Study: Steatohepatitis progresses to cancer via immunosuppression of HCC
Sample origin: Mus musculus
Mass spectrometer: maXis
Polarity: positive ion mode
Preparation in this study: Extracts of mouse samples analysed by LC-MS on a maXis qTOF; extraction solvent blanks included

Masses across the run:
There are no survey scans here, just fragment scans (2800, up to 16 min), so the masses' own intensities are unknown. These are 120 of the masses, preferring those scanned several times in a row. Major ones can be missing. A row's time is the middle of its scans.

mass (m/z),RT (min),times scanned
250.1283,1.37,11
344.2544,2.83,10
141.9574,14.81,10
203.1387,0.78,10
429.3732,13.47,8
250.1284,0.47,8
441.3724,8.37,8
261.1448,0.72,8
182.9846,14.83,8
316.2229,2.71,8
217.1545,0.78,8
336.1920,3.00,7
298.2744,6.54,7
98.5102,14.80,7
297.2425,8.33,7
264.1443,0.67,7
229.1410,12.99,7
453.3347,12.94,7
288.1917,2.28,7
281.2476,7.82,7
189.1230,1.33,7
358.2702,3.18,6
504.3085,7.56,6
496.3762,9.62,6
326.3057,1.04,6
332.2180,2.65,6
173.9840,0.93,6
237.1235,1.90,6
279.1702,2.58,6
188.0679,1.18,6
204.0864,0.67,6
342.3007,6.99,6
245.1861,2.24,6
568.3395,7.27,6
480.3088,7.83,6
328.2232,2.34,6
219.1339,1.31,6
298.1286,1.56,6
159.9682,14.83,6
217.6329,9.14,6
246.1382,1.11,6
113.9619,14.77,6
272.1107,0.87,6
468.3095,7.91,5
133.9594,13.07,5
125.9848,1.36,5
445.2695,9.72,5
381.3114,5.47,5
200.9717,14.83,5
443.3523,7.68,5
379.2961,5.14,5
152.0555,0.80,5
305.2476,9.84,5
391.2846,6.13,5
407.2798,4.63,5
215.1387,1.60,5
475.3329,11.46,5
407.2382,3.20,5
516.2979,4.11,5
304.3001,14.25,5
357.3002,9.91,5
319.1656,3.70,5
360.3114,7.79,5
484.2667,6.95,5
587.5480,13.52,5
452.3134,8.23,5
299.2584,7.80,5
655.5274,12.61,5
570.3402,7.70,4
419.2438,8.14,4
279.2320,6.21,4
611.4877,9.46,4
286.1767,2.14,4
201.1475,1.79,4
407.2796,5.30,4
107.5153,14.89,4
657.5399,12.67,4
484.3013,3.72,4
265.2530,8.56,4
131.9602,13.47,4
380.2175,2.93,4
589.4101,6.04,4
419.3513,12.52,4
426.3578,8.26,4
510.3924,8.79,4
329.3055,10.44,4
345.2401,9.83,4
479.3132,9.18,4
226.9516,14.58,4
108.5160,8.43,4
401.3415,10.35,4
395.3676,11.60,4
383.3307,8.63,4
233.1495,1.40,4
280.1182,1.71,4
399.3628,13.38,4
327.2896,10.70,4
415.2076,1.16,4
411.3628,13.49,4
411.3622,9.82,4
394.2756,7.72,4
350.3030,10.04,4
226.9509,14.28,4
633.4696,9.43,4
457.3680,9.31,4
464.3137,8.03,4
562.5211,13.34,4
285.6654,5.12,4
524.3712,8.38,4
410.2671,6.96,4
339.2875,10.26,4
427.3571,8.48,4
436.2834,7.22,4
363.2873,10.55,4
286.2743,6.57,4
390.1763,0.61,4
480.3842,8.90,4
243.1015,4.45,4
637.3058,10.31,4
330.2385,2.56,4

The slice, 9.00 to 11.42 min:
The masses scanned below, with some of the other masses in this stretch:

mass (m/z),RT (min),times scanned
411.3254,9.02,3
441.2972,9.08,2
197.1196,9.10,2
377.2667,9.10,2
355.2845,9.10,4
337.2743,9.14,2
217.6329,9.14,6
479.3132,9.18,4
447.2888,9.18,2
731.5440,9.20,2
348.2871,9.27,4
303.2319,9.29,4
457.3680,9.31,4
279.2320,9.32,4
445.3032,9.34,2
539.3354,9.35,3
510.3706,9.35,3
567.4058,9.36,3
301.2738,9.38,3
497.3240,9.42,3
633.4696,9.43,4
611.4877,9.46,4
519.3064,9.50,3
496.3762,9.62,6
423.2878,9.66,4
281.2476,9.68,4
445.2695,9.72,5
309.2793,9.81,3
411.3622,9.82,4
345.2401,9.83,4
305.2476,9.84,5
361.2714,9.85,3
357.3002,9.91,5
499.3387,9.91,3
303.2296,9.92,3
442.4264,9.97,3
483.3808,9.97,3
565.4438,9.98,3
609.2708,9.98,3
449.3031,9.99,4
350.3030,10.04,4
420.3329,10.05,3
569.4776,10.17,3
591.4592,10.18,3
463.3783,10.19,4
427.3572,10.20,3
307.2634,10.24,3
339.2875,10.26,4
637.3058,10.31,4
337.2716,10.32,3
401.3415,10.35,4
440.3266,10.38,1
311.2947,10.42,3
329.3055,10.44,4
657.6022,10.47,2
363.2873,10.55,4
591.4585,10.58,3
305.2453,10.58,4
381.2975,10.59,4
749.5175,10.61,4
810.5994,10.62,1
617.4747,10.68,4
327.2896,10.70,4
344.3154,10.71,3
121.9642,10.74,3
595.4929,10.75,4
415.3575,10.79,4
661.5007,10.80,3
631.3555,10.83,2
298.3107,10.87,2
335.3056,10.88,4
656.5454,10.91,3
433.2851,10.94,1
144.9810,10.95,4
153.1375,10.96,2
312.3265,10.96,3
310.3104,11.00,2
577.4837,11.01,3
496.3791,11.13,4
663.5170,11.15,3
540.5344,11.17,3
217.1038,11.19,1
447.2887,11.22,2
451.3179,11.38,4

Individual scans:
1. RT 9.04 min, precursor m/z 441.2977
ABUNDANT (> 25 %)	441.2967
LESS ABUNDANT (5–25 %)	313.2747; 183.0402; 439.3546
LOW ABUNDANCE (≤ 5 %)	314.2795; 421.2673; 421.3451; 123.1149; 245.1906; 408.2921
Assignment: Best ion formula, uncertain: C26H42NaO4+. Another ion of the same compound would help confirm this.

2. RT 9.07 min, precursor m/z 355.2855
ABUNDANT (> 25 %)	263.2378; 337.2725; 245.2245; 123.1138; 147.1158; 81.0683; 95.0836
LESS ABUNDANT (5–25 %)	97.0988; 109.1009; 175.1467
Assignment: Ion formula C21H39O4+; adduct and structure open.

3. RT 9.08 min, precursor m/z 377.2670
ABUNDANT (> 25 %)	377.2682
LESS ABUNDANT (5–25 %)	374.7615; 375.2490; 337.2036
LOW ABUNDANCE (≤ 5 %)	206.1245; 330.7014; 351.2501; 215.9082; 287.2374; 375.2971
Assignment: Best ion formula, uncertain: C23H37O4+. This scan alone may not settle the call.

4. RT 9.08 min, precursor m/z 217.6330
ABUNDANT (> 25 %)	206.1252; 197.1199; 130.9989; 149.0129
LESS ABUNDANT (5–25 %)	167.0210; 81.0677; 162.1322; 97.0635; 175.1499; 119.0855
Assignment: No confident formula. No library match.

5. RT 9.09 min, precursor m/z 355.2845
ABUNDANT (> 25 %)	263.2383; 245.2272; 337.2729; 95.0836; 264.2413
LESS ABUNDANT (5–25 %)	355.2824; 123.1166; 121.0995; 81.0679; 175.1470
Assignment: Ion formula C21H39O4+; adduct and structure open. This scan alone may not settle the call.

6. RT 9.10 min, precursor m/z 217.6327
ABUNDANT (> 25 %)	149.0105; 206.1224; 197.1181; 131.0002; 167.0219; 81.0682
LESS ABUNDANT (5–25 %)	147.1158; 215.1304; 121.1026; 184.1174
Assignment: No confident formula. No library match.

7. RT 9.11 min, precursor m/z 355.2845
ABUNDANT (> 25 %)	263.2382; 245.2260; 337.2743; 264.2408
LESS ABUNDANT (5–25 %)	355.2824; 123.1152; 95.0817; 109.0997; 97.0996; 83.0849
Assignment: Ion formula C21H39O4+; adduct and structure open. This scan alone may not settle the call.

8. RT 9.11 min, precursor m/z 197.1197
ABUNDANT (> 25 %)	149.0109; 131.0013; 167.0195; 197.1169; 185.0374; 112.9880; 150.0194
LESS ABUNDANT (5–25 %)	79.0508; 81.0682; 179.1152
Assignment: No confident formula. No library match.

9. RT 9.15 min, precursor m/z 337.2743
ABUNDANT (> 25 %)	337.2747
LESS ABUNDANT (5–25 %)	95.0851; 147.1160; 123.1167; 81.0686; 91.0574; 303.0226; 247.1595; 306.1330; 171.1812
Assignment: Fragments with one fitting formula: 147.1160 C11H15+, 123.1167 C9H15+, 95.0851 C7H11+. No confident formula. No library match.

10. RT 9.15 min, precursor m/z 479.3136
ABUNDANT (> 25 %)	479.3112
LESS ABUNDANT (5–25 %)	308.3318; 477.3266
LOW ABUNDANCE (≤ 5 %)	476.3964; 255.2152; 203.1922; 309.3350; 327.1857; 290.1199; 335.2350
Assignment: Best ion formula, uncertain: C24H48O7P+. Another ion of the same compound would help confirm this.

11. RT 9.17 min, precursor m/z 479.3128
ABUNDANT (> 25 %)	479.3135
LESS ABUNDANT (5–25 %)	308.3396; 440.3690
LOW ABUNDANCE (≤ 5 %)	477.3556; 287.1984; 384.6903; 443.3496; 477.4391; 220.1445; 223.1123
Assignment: Best ion formula, uncertain: C24H48O7P+. Another ion of the same compound would help confirm this.

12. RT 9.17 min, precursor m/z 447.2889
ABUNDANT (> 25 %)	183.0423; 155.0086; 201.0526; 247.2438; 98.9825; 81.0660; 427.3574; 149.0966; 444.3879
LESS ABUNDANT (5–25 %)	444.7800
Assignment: No confident formula. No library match.

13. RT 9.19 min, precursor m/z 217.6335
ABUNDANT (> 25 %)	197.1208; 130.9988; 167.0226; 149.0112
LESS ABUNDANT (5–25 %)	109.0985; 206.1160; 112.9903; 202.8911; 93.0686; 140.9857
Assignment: No confident formula. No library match.

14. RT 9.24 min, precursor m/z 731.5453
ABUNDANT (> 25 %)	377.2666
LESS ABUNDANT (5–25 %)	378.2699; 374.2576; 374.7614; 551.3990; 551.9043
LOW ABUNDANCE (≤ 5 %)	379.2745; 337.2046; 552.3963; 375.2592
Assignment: Ion formula C42H76NaO8+; adduct and structure open. This scan alone may not settle the call.
Peaks: 377.2666 C23H37O4+

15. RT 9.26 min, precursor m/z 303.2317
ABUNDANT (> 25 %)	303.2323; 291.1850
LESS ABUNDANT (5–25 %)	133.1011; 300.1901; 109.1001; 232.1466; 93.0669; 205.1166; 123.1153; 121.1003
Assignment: Fragments with one fitting formula: 133.1011 C10H13+, 121.1003 C9H13+, 109.1001 C8H13+. No confident formula. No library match.

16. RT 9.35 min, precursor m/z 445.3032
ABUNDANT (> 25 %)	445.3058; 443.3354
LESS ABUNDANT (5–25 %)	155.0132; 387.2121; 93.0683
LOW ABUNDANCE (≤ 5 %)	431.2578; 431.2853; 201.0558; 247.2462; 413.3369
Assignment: No confident formula. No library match.

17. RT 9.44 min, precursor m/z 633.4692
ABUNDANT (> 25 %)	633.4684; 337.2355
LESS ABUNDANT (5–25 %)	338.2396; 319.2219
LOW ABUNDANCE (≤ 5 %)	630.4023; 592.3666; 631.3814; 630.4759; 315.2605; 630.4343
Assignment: Ion formula C36H66NaO7+; adduct and structure open.
Peaks: 633.4684 C36H66NaO7+ (precursor); 337.2355 C20H33O4+; 319.2219 C18H32NaO3+

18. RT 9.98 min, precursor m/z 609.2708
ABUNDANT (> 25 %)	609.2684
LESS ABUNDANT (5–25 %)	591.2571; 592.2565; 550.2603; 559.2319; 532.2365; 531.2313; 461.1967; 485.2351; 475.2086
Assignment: Ion formula C35H37N4O6+; adduct and structure open. Class: Tetrapyrroles and derivatives.
Peaks: 609.2684 C35H37N4O6+ (precursor); 591.2571 C35H35N4O5+ loss of H2O; 559.2319 C34H31N4O4+; 531.2313 C30H33N3O6+•

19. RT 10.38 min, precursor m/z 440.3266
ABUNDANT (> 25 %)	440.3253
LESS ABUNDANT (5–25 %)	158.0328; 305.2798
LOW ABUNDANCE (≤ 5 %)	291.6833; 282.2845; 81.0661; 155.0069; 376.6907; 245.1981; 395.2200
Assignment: No confident formula. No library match.

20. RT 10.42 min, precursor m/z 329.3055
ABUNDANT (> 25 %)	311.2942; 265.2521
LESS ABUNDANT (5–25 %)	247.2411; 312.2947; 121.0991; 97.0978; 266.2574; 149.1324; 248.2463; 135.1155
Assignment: Ion C20H41O3+, likely [M+H]+ of C20H40O3; structure open. Class: Fatty Acyls.
Possible structures for C20H40O3 [M+H]+ (probability): ethyl 12-hydroxyoctadecanoate, CCCCCCC(O)CCCCCCCCCCC(=O)OCC (0.09); ethyl 10-hydroxyoctadecanoate, CCCCCCCCC(O)CCCCCCCCC(=O)OCC (0.07); ethyl 9-hydroxyoctadecanoate, CCCCCCCCCC(O)CCCCCCCC(=O)OCC (0.06); something else (0.78)
Peaks: 311.2942 C20H39O2+ loss of H2O; 265.2521 C18H33O+; 247.2411 C18H31+; 149.1324 C11H17+; 135.1155 C10H15+

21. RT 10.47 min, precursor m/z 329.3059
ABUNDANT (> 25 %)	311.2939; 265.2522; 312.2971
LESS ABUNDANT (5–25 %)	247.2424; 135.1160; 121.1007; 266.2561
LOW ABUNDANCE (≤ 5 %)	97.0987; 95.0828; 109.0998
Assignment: Ion C20H41O3+, likely [M+H]+ of C20H40O3; structure open. Class: Fatty Acyls.
Possible structures for C20H40O3 [M+H]+ (probability): ethyl 12-hydroxyoctadecanoate, CCCCCCC(O)CCCCCCCCCCC(=O)OCC (0.09); ethyl 10-hydroxyoctadecanoate, CCCCCCCCC(O)CCCCCCCCC(=O)OCC (0.07); ethyl 9-hydroxyoctadecanoate, CCCCCCCCCC(O)CCCCCCCC(=O)OCC (0.06); something else (0.78)
Peaks: 311.2939 C20H39O2+ loss of H2O; 265.2522 C18H33O+; 135.1160 C10H15+; 121.1007 C9H13+

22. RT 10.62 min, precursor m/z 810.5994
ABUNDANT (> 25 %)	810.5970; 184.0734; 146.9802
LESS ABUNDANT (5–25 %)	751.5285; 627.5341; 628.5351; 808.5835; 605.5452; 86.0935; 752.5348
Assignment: Ion formula C46H85NO8P+; adduct and structure open. This scan alone may not settle the call.

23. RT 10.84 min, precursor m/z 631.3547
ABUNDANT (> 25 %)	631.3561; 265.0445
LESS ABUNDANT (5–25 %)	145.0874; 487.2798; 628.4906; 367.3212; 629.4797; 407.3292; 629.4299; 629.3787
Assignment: No confident formula. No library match.

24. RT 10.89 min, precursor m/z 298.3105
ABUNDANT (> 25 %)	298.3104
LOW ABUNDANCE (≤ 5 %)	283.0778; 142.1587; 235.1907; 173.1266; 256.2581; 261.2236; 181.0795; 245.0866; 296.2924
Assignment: Best ion formula, uncertain: C19H40NO+.

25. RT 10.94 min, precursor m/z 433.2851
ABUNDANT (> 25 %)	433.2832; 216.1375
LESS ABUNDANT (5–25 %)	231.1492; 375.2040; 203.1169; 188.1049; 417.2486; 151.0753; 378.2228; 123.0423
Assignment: Ion C28H37N2O2+, likely [M+H]+ of C28H36N2O2; structure open.

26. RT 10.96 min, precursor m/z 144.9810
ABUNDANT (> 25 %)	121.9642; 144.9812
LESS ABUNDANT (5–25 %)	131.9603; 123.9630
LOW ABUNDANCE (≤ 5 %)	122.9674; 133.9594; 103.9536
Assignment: Reads as inorganic or metal-containing ion.

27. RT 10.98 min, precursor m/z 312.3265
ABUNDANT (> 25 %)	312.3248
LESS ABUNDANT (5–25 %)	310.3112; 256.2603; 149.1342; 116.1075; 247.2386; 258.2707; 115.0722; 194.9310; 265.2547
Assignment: Ion formula C20H42NO+; adduct and structure open. This scan alone may not settle the call.

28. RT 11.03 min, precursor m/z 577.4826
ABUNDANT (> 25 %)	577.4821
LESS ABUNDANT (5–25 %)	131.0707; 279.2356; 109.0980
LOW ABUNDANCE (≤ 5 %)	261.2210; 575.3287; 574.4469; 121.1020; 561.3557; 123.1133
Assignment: Best ion formula, uncertain: C36H65O5+.

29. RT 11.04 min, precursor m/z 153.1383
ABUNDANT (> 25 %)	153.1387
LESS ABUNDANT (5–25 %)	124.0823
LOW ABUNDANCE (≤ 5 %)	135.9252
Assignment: Best ion formula, uncertain: C9H17N2+. This scan alone may not settle the call.

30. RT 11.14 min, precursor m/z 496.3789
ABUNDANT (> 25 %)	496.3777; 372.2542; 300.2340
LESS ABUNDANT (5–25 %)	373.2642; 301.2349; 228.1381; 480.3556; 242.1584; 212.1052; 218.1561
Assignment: Best ion formula, uncertain: C32H50NO3+. This scan alone may not settle the call.

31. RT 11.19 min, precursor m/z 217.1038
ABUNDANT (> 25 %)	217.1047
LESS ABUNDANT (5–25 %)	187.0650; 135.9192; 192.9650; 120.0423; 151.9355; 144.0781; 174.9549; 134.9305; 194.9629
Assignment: Reads as inorganic or metal-containing ion. This scan alone may not settle the call.

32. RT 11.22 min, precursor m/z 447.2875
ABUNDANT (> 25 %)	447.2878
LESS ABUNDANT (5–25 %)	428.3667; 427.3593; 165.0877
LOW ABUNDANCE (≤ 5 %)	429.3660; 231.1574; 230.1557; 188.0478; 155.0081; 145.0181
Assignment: No confident formula. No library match.

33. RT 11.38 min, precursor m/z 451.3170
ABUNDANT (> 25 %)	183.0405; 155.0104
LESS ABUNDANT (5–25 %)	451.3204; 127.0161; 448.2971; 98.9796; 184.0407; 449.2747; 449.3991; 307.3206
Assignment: Tentatively the lipid LPA O-20:1 (C23H47O6P, [M+H]+). This scan alone may not settle the call.
Peaks: 451.3204 C23H48O6P+ (precursor); 183.0405 C5H12O5P+; 155.0104 C3H8O5P+

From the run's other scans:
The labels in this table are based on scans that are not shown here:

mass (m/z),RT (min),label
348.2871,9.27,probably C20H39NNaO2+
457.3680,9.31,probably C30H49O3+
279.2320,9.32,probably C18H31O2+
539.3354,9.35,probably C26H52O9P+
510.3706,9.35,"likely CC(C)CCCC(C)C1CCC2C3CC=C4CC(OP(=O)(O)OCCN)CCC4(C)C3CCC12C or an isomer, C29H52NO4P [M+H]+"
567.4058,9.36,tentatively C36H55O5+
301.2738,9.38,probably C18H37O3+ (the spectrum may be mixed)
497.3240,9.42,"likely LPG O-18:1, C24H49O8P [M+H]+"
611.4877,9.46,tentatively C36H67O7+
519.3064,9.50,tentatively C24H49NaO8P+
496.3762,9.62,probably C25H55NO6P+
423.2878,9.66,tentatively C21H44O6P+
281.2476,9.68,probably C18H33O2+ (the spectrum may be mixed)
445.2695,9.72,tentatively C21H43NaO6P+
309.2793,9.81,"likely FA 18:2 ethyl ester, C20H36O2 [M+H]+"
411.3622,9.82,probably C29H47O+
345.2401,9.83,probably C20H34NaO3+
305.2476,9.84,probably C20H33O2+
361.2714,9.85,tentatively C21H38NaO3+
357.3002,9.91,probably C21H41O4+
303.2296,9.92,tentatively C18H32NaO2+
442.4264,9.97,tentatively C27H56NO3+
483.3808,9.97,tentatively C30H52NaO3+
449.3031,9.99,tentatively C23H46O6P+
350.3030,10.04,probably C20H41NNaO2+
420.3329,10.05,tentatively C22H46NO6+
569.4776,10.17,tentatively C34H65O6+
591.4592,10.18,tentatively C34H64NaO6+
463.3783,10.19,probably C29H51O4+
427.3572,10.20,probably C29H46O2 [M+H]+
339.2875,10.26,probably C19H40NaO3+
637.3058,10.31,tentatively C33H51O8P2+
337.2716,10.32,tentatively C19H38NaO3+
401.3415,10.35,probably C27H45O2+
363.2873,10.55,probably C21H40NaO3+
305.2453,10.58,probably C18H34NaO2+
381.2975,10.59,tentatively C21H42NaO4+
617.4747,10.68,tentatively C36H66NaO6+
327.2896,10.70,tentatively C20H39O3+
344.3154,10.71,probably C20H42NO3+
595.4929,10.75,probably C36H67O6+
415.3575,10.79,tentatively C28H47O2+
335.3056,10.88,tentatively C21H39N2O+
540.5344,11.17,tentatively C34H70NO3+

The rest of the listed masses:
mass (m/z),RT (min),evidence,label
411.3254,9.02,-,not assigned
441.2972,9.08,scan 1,tentatively C26H42NaO4+
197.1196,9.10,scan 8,not assigned
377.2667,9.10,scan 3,tentatively C23H37O4+
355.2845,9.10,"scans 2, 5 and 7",probably C21H39O4+
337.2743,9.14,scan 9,not assigned
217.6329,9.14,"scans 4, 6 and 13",not assigned
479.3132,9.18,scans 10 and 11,tentatively C24H48O7P+
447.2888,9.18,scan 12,not assigned
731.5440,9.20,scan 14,probably C42H76NaO8+
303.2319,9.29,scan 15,not assigned
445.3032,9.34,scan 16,not assigned
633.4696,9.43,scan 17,C36H66NaO7+
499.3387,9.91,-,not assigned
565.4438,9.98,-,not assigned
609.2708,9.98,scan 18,C35H37N4O6+
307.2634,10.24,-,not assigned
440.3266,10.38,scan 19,not assigned
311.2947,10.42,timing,probably [M+H-H2O]+ of the molecule that gives 329.3055 (C20H40O3)
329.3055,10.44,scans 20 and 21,probably C20H40O3 [M+H]+
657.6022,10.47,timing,probably [2M+H]+ of the molecule that gives 329.3055 (C20H40O3)
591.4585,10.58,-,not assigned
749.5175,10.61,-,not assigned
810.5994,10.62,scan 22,probably C46H85NO8P+
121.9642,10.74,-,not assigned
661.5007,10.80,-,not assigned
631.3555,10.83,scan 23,not assigned
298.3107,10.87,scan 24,tentatively C19H40NO+
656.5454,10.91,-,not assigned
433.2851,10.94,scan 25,probably C28H36N2O2 [M+H]+
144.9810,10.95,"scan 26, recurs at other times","probably an inorganic or metal-containing ion (perhaps background, or a peak's tail)"
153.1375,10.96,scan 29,tentatively C9H17N2+
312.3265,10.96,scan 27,probably C20H42NO+
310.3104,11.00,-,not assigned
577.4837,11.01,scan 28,tentatively C36H65O5+
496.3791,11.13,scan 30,tentatively C32H50NO3+
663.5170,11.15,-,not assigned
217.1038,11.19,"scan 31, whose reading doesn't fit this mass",not assigned
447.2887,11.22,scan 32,not assigned
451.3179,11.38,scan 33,"tentatively LPA O-20:1, C23H47O6P [M+H]+"

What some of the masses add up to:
- At 10.44 min, 3 masses probably come from one molecule, C20H40O3: 329.3055 [M+H]+, 311.2947 [M+H-H2O]+ and 657.6022 [2M+H]+.